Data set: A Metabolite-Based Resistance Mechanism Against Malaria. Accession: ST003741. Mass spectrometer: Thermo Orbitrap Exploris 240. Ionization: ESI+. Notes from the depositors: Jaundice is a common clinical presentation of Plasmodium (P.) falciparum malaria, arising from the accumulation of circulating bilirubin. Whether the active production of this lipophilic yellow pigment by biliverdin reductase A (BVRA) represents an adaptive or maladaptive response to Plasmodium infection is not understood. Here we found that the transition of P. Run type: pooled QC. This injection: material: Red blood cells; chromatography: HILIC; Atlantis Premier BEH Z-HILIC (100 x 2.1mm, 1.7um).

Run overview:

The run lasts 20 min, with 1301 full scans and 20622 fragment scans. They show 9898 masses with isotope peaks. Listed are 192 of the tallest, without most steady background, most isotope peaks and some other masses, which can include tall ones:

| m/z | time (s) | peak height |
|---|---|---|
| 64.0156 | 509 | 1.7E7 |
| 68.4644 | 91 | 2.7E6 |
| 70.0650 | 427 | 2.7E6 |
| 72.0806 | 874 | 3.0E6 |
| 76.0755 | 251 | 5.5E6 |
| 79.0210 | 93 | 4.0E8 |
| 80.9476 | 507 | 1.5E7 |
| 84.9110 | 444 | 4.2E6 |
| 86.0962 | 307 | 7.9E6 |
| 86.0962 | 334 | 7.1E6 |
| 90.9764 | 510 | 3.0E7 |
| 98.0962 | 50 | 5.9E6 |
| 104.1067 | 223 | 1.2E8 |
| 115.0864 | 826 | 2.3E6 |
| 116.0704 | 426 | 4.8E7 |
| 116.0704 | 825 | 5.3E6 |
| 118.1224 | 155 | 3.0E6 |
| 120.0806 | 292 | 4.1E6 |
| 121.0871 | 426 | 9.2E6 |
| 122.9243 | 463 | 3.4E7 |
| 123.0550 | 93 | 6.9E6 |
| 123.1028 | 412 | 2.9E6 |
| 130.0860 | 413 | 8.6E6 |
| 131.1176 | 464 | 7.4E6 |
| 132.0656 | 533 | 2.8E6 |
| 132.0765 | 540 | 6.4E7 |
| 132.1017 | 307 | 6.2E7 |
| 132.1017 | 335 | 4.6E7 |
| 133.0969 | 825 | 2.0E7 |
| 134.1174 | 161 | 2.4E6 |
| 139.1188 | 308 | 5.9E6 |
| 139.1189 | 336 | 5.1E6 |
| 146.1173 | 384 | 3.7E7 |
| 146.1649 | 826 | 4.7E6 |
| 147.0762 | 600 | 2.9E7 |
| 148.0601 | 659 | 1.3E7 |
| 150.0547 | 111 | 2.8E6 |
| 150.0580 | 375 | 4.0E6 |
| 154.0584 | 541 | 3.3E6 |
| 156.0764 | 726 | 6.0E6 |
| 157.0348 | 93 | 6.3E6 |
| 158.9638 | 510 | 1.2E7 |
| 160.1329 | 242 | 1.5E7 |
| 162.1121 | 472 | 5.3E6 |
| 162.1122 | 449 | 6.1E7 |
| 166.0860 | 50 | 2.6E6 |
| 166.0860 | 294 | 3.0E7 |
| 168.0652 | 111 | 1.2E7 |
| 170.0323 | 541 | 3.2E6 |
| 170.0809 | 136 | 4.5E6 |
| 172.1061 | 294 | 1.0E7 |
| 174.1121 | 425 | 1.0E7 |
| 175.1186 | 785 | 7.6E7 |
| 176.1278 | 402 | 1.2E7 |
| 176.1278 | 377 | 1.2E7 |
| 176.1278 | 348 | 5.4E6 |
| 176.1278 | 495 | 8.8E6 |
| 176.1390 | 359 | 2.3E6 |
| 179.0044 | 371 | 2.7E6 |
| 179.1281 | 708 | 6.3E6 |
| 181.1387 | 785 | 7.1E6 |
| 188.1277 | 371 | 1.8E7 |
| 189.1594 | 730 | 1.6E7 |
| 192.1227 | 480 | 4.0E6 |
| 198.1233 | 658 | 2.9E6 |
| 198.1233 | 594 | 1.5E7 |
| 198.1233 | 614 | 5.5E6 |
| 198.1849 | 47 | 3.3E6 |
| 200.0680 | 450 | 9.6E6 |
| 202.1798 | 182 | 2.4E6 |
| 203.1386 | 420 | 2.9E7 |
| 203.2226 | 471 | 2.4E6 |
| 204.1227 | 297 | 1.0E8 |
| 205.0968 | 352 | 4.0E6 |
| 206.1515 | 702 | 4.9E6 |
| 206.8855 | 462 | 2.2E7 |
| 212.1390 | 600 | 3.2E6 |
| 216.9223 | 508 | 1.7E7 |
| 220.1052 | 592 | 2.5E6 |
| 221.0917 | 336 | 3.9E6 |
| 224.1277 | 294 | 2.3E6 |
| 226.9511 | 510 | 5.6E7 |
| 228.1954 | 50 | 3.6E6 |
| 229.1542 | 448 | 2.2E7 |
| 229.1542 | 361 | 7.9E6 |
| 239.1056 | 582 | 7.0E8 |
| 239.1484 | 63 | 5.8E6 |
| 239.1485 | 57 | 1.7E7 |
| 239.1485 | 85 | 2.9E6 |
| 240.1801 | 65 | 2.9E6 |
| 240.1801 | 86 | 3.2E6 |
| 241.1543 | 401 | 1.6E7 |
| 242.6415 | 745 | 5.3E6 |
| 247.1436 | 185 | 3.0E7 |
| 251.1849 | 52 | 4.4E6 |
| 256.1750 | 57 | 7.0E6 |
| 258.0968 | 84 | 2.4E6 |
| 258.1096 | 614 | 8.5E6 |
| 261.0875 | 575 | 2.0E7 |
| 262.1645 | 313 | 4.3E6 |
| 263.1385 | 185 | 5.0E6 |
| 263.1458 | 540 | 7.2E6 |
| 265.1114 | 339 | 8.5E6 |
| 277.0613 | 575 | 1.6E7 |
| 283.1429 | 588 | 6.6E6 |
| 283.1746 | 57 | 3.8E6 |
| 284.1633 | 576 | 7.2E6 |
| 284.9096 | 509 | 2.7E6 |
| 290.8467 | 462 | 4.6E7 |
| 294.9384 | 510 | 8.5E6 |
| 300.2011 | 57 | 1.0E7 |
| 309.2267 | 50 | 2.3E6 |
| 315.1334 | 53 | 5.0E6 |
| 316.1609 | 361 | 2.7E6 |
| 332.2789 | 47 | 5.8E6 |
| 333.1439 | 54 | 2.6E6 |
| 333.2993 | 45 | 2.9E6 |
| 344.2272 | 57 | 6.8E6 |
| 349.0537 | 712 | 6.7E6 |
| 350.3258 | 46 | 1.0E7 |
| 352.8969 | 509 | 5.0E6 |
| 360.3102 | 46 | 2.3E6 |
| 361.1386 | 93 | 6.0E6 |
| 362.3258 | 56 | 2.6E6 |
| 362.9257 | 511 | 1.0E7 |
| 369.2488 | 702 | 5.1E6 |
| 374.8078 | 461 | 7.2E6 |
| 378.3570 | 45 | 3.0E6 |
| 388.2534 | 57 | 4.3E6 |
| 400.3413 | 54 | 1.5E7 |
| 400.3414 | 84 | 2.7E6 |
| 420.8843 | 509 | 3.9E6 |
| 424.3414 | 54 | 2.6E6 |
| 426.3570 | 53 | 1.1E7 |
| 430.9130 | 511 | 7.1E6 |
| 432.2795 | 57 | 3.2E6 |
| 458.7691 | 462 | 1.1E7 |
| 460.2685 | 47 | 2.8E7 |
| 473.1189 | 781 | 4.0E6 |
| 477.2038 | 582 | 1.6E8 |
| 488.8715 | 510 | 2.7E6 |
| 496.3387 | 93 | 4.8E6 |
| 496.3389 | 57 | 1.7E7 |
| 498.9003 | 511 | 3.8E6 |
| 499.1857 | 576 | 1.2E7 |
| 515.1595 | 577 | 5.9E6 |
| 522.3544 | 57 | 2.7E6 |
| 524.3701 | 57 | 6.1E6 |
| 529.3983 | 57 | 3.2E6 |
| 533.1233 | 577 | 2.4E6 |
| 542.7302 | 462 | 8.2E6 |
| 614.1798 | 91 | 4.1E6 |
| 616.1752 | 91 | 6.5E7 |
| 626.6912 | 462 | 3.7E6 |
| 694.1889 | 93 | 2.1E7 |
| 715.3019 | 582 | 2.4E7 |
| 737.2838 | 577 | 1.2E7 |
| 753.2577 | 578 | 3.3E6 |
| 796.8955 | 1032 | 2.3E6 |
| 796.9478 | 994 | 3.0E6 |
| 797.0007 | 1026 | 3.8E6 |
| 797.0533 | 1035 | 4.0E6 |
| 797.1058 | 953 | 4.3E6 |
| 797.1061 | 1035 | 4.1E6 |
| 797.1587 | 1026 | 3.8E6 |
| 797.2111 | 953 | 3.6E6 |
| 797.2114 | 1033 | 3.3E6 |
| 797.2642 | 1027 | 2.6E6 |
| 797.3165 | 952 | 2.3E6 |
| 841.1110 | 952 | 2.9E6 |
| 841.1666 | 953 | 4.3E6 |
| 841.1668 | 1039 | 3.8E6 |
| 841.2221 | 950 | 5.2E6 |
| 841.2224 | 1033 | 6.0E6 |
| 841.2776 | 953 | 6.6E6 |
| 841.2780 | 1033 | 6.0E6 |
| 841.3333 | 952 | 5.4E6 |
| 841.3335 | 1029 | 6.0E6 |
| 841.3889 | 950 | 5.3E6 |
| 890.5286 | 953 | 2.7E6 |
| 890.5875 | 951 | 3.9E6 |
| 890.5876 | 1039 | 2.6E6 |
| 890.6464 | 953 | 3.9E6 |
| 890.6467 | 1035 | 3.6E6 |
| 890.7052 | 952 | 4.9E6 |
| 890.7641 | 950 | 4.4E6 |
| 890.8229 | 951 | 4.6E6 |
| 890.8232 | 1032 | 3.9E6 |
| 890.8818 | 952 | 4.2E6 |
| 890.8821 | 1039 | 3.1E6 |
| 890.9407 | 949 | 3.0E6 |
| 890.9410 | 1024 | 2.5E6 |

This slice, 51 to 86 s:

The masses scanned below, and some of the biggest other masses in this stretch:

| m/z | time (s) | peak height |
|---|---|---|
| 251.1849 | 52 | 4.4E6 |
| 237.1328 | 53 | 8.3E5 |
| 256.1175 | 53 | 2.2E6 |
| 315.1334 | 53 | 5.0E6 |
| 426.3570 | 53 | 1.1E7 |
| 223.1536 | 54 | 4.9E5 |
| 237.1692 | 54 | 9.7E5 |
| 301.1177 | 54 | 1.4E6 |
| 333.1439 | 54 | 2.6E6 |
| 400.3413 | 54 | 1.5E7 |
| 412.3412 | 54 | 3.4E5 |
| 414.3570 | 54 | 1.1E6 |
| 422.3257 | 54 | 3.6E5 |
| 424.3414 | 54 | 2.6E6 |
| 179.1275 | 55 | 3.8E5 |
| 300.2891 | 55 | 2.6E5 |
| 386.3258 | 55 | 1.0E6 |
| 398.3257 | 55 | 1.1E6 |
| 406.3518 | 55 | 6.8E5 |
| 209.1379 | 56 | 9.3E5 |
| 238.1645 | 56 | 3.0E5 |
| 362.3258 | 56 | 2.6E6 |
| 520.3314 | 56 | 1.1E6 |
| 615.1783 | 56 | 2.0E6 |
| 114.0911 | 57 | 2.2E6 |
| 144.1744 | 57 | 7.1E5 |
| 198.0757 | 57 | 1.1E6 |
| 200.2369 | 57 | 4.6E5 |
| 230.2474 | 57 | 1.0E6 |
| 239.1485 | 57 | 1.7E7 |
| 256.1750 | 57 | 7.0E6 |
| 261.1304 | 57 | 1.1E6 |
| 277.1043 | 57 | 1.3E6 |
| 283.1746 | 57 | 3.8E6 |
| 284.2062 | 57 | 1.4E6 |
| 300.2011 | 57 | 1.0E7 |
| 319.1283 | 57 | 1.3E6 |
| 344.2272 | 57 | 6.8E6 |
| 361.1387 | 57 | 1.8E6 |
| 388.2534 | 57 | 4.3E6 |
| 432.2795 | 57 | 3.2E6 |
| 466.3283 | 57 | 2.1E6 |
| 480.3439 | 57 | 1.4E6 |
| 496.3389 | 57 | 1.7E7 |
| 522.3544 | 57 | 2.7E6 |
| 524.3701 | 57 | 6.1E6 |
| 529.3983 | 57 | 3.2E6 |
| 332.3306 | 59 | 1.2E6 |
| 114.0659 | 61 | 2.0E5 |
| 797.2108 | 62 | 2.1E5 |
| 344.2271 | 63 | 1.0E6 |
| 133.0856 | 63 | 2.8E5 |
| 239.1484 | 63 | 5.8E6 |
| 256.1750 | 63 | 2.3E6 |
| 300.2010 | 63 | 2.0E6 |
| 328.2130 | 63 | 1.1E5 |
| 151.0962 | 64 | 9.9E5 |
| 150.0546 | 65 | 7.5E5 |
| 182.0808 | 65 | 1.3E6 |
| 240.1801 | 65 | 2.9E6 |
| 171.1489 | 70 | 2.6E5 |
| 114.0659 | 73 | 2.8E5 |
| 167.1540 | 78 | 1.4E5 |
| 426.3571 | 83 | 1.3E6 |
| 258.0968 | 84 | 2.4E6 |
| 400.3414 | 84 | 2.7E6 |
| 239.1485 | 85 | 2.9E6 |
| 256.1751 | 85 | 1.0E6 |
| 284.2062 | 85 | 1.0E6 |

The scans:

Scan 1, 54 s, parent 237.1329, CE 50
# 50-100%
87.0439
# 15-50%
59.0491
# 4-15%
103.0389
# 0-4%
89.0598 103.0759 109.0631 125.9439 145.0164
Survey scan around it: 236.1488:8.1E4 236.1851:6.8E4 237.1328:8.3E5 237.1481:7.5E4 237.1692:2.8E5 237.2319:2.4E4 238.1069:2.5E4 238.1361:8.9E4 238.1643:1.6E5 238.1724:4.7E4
Likely formula C10H20O6 ([M+H]+, ion C10H21O6+). (p = 0.99).
Peaks:
- m/z 59.0491 C3H7O+
- m/z 87.0439 C4H7O2+
- m/z 103.0389 C4H7O3+

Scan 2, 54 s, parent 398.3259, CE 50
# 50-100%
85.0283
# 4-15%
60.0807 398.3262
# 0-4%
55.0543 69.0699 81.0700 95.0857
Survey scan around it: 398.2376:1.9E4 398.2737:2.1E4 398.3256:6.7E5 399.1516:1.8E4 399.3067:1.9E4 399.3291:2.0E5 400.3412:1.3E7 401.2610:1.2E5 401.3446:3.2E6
Composition C23H44NO4+; not identified further. (p = 1.00).
Peaks:
- m/z 60.0807 C3H10N+
- m/z 85.0283 C4H5O2+
- m/z 398.3262 C23H44NO4+ (precursor)

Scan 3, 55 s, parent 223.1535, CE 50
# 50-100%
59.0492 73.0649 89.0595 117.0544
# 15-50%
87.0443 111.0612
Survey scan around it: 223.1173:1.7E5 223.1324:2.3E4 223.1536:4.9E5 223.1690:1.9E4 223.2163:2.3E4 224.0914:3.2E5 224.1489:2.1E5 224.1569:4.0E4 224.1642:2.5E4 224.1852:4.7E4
Likely formula C10H22O5 ([M+H]+, ion C10H23O5+). (p = 0.99).
Peaks:
- m/z 59.0492 C3H7O+
- m/z 73.0649 C4H9O+
- m/z 87.0443 C4H7O2+
- m/z 89.0595 C4H9O2+
- m/z 117.0544 C5H9O3+

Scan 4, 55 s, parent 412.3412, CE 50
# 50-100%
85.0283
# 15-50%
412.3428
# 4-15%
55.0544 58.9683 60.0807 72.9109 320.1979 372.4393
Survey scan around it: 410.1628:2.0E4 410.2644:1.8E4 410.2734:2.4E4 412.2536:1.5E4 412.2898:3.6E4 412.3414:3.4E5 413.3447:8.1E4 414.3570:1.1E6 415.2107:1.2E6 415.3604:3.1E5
Composition C24H46NO4+; not identified further. (p = 1.00). Class: Fatty Acyls.
Peaks:
- m/z 55.0544 C4H7+
- m/z 60.0807 C3H10N+
- m/z 85.0283 C4H5O2+
- m/z 412.3428 C24H46NO4+ (precursor)

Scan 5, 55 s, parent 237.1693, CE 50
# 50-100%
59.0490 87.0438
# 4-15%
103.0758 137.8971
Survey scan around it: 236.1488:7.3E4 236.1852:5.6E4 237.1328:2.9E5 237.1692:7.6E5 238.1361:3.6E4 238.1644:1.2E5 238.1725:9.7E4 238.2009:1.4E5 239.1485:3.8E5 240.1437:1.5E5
Likely formula C11H24O5 ([M+H]+, ion C11H25O5+). (p = 0.97). Class: Organooxygen compounds.
Structure candidates for C11H24O5 [M+H]+, most likely first:
- 1,1-diethoxy-2-[2-(2-methoxyethoxy)ethoxy]ethane, CCOC(COCCOCCOC)OCC 0.36
- something else 0.64
Peaks:
- m/z 59.0490 C3H7O+
- m/z 87.0438 C4H7O2+
- m/z 103.0758 C5H11O2+

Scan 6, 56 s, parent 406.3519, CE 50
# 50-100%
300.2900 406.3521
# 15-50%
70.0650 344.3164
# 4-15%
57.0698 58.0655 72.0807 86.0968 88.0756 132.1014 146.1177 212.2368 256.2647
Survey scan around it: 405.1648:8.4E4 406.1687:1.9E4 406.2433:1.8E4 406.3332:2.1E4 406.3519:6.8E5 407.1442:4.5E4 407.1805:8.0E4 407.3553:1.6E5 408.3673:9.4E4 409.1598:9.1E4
Composition C22H48NO5+; not identified further. (p = 0.98). Class: Organonitrogen compounds.
Peaks:
- m/z 57.0698 C4H9+
- m/z 58.0655 C3H8N+
- m/z 70.0650 C4H8N+
- m/z 72.0807 C4H10N+
- m/z 86.0968 C5H12N+
- m/z 88.0756 C4H10NO+
- m/z 132.1014 C6H14NO2+
- m/z 146.1177 C7H16NO2+
- m/z 212.2368 C14H30N+
- m/z 300.2900 C18H38NO2+
- m/z 344.3164 C20H42NO3+
- m/z 406.3521 C22H48NO5+ (precursor)

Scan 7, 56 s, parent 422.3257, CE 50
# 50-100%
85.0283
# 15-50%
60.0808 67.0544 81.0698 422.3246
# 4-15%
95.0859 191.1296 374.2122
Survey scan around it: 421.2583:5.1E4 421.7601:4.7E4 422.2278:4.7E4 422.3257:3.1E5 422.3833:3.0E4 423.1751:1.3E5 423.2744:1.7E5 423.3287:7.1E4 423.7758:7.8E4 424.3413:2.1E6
Composition C25H44NO4+; not identified further. (p = 1.00).
Peaks:
- m/z 60.0808 C3H10N+
- m/z 67.0544 C5H7+
- m/z 81.0698 C6H9+
- m/z 85.0283 C4H5O2+
- m/z 95.0859 C7H11+
- m/z 422.3246 C25H44NO4+ (precursor)

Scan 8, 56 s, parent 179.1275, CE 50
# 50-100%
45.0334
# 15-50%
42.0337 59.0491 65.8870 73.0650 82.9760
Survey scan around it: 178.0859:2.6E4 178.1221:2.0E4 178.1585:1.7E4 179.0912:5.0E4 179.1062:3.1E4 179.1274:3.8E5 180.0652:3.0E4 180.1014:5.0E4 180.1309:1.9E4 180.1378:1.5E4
Likely formula C8H18O4 ([M+H]+, ion C8H19O4+). (p = 0.98). Class: Organooxygen compounds.
Structure candidates for C8H18O4 [M+H]+, most likely first:
- 2-[2-(2-Ethoxyethoxy)ethoxy]ethanol, CCOCCOCCOCCO 0.13
- 2-[2-(3-methoxypropoxy)ethoxy]ethanol, COCCCOCCOCCO (in silico) 0.03
- something else 0.84
Peaks:
- m/z 45.0334 C2H5O+
- m/z 59.0491 C3H7O+
- m/z 73.0650 C4H9O+

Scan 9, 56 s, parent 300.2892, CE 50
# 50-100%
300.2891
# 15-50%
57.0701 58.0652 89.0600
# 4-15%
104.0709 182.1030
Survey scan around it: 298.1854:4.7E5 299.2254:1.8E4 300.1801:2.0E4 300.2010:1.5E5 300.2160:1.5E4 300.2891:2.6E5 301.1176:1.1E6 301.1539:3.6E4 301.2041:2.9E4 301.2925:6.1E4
Elutes with scan 6, which has this ion among its fragments, so it may be a piece broken off in the ion source. Without that clue: Composition C18H38NO2+; not identified further. (p = 1.00). Class: Carboxylic acids and derivatives.
Structure candidates for C18H38NO2 [M]+, most likely first:
- laurcetium, CCCCCCCCCCCC[N+](C)(C)CC(=O)OCC 0.28
- something else 0.72
Peaks:
- m/z 57.0701 C4H9+
- m/z 58.0652 C3H8N+
- m/z 104.0709 C4H10NO2+
- m/z 300.2891 C18H38NO2+ (precursor)

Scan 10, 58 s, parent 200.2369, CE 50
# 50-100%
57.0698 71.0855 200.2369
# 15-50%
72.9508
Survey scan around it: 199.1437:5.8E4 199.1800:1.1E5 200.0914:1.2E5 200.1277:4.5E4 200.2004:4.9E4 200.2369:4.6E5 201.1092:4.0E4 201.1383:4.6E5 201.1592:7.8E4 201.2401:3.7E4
Composition C13H30N+; not identified further. (p = 1.00).
Peaks:
- m/z 57.0698 C4H9+
- m/z 71.0855 C5H11+
- m/z 200.2369 C13H30N+ (precursor)

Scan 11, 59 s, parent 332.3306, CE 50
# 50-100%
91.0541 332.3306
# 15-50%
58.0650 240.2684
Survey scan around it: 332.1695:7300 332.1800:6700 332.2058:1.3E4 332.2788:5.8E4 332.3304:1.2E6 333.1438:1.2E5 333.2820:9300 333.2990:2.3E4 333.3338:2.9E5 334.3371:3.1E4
Composition C23H42N+; not identified further. (p = 1.00). Class: Benzene and substituted derivatives.
Peaks:
- m/z 58.0650 C3H8N+
- m/z 91.0541 C7H7+
- m/z 240.2684 C16H34N+
- m/z 332.3306 C23H42N+ (precursor)

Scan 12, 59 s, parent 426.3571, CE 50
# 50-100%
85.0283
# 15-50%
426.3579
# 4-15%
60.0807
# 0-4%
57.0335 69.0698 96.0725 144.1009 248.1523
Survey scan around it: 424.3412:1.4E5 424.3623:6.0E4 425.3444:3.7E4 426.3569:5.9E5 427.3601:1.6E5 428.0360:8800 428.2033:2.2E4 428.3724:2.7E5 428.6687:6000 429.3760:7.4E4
Composition C25H48NO4+; not identified further. (p = 1.00). Class: Fatty Acyls.
Peaks:
- m/z 60.0807 C3H10N+
- m/z 85.0283 C4H5O2+
- m/z 426.3579 C25H48NO4+ (precursor)

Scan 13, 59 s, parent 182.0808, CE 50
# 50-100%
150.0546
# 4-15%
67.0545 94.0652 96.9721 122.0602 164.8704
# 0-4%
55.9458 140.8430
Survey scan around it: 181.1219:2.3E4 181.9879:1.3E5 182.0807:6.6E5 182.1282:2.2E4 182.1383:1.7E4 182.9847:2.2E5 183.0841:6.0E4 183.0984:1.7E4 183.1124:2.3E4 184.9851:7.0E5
Likely formula C9H11NO3 ([M+H]+, ion C9H12NO3+). (p = 0.98).
Structure candidates for C9H11NO3 [M+H]+, most likely first:
- 3-hydroxy-5-(methoxymethyl)-2-methylpyridine-4-carbaldehyde, COCc1cnc(C)c(O)c1C=O 0.13
- 1-methoxy-6-methyl-1,3-dihydrofuro[3,4-c]pyridin-7-ol, COC1OCc2cnc(C)c(O)c21 0.07
- something else 0.80
Peaks:
- m/z 67.0545 C5H7+
- m/z 94.0652 C6H8N+
- m/z 122.0602 C7H8NO+
- m/z 150.0546 C8H8NO2+

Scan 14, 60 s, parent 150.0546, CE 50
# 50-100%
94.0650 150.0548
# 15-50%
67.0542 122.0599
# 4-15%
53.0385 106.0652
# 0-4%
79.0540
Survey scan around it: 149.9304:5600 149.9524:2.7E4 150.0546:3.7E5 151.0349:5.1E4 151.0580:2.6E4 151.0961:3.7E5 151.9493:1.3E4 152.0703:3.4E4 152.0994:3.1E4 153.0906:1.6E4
Elutes with scan 13, whose fragments include this mass, so it may be a piece broken off in the ion source. Going by this scan only: Composition C8H8NO2+; not identified further. (p = 1.00). Class: Pyridines and derivatives.
Peaks:
- m/z 53.0385 C4H5+
- m/z 67.0542 C5H7+
- m/z 79.0540 C6H7+
- m/z 94.0650 C6H8N+
- m/z 106.0652 C7H8N+
- m/z 122.0599 C7H8NO+
- m/z 150.0548 C8H8NO2+ (precursor)

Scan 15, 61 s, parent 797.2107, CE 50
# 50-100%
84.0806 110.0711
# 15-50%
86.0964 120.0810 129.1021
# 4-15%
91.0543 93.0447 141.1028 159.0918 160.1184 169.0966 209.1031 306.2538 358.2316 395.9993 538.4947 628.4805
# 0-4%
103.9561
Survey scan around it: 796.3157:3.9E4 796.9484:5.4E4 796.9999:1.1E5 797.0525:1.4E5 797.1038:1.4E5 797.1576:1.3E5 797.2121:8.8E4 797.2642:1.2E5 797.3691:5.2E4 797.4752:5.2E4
Small ions: 129.1021 C6H13N2O+, 120.0810 C8H10N+, 110.0711 C5H8N3+, 93.0447 C5H5N2+, 91.0543 C7H7+, 86.0964 C5H12N+, 84.0806 C5H10N+. Commonly read as 120.0810 (phenylalanine immonium), 110.0711 (histidine immonium), 86.0964 (leucine or isoleucine immonium), though other structures fit. The spectrum may be mixed.

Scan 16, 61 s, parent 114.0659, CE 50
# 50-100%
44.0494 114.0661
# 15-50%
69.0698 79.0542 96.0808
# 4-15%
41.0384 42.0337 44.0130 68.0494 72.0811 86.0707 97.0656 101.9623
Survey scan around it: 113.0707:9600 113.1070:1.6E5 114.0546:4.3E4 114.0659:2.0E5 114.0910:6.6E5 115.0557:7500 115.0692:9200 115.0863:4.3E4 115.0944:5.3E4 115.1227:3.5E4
Likely formula C4H7N3O ([M+H]+, ion C4H8N3O+). (p = 0.98).
Structure candidates for C4H7N3O [M+H]+, most likely first:
- Creatinine, CN1CC(=O)NC1=N 0.49
- something else 0.51
Peaks:
- m/z 41.0384 C3H5+
- m/z 42.0337 C2H4N+
- m/z 44.0130 CH2NO+
- m/z 44.0494 C2H6N+
- m/z 86.0707 C3H8N3+
- m/z 114.0661 C4H8N3O+ (precursor)

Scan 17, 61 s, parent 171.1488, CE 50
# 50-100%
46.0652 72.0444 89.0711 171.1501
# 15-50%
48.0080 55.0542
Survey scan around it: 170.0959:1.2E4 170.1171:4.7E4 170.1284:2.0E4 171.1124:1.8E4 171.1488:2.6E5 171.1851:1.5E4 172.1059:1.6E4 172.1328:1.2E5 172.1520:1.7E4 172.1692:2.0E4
Likely formula C9H18N2O ([M+H]+, ion C9H19N2O+). (p = 0.99). Class: Organic carbonic acids and derivatives.
Structure candidates for C9H18N2O [M+H]+, most likely first:
- 3-Cyclohexyl-1,1-dimethylurea, CN(C)C(=O)NC1CCCCC1 0.19
- something else 0.81
Peaks:
- m/z 46.0652 C2H8N+
- m/z 55.0542 C4H7+
- m/z 72.0444 C3H6NO+
- m/z 89.0711 C3H9N2O+
- m/z 171.1501 C9H19N2O+ (precursor)

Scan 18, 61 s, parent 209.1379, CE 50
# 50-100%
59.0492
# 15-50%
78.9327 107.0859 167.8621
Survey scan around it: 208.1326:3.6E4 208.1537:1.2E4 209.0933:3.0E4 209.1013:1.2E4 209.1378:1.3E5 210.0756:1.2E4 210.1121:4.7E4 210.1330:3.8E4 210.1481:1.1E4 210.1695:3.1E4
Composition C9H21O5+; not identified further. (p = 0.99).
Structure candidates for C9H20O5 [M+H]+, most likely first:
- COCCOCCOCCOCCO 0.35
- something else 0.65
Peaks:
- m/z 59.0492 C3H7O+
- m/z 107.0859 C8H11+

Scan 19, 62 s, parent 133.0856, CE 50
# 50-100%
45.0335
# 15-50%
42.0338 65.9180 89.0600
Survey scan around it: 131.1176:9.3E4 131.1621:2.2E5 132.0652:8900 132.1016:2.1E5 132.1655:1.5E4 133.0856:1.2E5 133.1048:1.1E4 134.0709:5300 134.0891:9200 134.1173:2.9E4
Composition C6H13O3+; not identified further. May be an in-source fragment. (p = 1.00).
Peaks:
- m/z 45.0335 C2H5O+
- m/z 89.0600 C4H9O2+

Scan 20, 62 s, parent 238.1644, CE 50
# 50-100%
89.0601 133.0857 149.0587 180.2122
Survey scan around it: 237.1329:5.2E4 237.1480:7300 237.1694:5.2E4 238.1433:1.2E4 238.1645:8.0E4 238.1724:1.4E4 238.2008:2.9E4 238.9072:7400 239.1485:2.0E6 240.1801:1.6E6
Composition C10H24NO5+; not identified further. (p = 0.95).
Peaks:
- m/z 89.0601 C4H9O2+
- m/z 133.0857 C6H13O3+

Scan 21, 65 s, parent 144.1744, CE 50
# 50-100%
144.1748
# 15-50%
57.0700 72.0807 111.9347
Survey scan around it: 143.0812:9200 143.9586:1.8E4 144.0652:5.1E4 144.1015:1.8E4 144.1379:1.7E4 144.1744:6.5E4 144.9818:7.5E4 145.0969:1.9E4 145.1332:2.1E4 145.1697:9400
Likely formula C9H21N ([M+H]+, ion C9H22N+). (p = 0.91). Class: Organonitrogen compounds.
Structure candidates for C9H21N [M+H]+, most likely first:
- nonan-1-amine, CCCCCCCCCN 0.15
- something else 0.85
Peaks:
- m/z 57.0700 C4H9+
- m/z 72.0807 C4H10N+
- m/z 144.1748 C9H22N+ (precursor)

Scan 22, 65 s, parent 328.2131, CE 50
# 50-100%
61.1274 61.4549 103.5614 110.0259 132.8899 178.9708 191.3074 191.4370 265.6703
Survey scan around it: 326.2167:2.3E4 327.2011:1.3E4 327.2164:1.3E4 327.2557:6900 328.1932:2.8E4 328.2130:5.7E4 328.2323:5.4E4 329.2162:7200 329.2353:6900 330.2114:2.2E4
Tentative composition C14H32NO7+. The selected precursor is its M+2 isotope peak. The spectrum may be mixed.

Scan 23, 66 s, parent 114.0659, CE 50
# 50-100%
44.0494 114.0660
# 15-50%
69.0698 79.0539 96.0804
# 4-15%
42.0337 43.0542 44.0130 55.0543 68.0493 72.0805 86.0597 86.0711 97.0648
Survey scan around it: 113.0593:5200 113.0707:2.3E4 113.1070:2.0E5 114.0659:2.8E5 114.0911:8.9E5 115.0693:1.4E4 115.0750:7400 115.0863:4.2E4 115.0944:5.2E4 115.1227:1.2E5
Likely formula C4H7N3O ([M+H]+, ion C4H8N3O+). (p = 0.98).
Structure candidates for C4H7N3O [M+H]+, most likely first:
- Creatinine, CN1CC(=O)NC1=N 0.49
- something else 0.51
Peaks:
- m/z 42.0337 C2H4N+
- m/z 43.0542 C3H7+
- m/z 44.0130 CH2NO+
- m/z 44.0494 C2H6N+
- m/z 86.0711 C3H8N3+
- m/z 114.0660 C4H8N3O+ (precursor)

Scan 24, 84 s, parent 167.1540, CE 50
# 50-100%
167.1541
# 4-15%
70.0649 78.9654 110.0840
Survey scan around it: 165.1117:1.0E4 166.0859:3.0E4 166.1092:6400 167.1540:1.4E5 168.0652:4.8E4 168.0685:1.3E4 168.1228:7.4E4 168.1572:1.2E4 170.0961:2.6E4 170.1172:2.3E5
Composition C10H19N2+; not identified further. (p = 0.99).
Peaks:
- m/z 70.0649 C4H8N+
- m/z 167.1541 C10H19N2+ (precursor)

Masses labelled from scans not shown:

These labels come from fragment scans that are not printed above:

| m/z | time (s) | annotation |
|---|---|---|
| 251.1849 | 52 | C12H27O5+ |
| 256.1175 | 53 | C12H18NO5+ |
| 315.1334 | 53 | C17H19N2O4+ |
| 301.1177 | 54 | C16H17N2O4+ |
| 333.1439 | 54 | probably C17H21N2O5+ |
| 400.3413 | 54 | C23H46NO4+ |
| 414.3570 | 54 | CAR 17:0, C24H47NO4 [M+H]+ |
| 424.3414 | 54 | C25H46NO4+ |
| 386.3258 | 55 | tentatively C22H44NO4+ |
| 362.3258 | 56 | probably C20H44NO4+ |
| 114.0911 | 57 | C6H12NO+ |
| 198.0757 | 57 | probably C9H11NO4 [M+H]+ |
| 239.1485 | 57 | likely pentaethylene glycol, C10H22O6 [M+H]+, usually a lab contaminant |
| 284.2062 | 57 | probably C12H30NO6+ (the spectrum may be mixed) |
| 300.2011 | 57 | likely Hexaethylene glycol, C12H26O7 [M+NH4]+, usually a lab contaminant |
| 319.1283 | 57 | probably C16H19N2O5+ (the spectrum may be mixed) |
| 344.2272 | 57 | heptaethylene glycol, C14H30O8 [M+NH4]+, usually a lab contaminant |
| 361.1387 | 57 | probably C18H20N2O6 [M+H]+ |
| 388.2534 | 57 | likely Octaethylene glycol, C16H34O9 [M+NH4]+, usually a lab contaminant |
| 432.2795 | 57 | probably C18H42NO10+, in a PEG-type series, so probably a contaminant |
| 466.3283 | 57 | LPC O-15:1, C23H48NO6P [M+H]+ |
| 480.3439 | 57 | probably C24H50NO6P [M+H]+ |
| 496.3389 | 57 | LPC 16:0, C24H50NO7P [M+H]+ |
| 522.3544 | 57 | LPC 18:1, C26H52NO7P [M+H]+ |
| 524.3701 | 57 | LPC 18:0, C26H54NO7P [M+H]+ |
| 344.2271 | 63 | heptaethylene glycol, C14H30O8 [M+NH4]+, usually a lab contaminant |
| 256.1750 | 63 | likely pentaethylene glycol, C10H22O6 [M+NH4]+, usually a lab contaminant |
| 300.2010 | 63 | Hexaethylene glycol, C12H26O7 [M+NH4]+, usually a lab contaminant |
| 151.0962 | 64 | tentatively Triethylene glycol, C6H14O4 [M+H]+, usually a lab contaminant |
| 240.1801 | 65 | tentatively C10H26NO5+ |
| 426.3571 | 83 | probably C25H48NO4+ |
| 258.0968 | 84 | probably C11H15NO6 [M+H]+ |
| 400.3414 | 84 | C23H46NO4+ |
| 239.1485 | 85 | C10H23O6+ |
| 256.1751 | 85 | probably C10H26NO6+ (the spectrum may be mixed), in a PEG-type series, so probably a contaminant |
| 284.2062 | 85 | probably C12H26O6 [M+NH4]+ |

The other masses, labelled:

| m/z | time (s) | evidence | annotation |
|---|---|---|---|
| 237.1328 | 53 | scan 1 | probably C10H20O6 [M+H]+ |
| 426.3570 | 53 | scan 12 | C25H48NO4+ |
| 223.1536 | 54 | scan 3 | probably C10H22O5 [M+H]+ |
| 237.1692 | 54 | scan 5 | probably C11H24O5 [M+H]+ |
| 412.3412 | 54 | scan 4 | C24H46NO4+ |
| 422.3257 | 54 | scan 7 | C25H44NO4+ |
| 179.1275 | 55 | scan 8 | probably C8H18O4 [M+H]+ |
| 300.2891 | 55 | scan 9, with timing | C18H38NO2+, probably an in-source fragment of the molecule that gives 406.3518 (C22H48NO5+) |
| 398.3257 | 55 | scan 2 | C23H44NO4+ |
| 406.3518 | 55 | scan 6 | C22H48NO5+ |
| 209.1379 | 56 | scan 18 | C9H21O5+ |
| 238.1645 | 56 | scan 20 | C10H24NO5+ |
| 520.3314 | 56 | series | probably an ethoxylated polymer, in a series 44.026 Da apart in neutral mass |
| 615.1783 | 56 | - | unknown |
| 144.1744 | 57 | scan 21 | probably C9H21N [M+H]+ |
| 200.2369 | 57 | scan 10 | C13H30N+ |
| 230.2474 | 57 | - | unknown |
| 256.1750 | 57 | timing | probably [M+NH4]+ of the molecule that gives 239.1485 (likely pentaethylene glycol), usually a lab contaminant |
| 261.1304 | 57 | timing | probably [M+Na]+ of the molecule that gives 239.1485 (likely pentaethylene glycol), usually a lab contaminant |
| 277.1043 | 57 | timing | probably [M+K]+ of the molecule that gives 239.1485 (likely pentaethylene glycol), usually a lab contaminant |
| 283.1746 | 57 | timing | probably [M+H]+ of the molecule that gives 300.2011 (likely Hexaethylene glycol), usually a lab contaminant |
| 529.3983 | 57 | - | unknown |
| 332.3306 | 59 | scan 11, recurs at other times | C23H42N+ (perhaps background, or a peak's tail) |
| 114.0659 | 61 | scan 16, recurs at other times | probably C4H7N3O [M+H]+ (perhaps background, or a peak's tail) |
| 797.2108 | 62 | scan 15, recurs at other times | unknown (perhaps background, or a peak's tail) |
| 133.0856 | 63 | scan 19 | C6H13O3+ |
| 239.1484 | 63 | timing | probably [M+H]+ of the molecule that gives 256.1750 (likely pentaethylene glycol), usually a lab contaminant |
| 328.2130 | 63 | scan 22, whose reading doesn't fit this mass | unknown |
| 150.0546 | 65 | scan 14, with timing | C8H8NO2+, probably an in-source fragment of the molecule that gives 182.0808 (C9H11NO3) |
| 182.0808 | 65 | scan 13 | probably C9H11NO3 [M+H]+ |
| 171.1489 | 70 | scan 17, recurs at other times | probably C9H18N2O [M+H]+ (perhaps background, or a peak's tail) |
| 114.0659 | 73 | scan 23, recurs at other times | probably C4H7N3O [M+H]+ (perhaps background, or a peak's tail) |
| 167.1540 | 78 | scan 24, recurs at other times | C10H19N2+ (perhaps background, or a peak's tail) |

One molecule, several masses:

- At 57 s, 4 masses probably come from one molecule, likely pentaethylene glycol (C10H22O6), usually a lab contaminant: 239.1485 [M+H]+, 261.1304 [M+Na]+, 256.1750 [M+NH4]+ and 277.1043 [M+K]+.
- At 57 s, 2 masses probably come from one molecule, likely Hexaethylene glycol (C12H26O7), usually a lab contaminant: 300.2011 [M+NH4]+ and 283.1746 [M+H]+.
- At 63 s, 2 masses probably come from one molecule, likely pentaethylene glycol (C10H22O6), usually a lab contaminant: 256.1750 [M+NH4]+ and 239.1484 [M+H]+.
- At 65 s, 2 masses probably come from one molecule, C9H11NO3: 182.0808 [M+H]+ and 150.0546 fragment.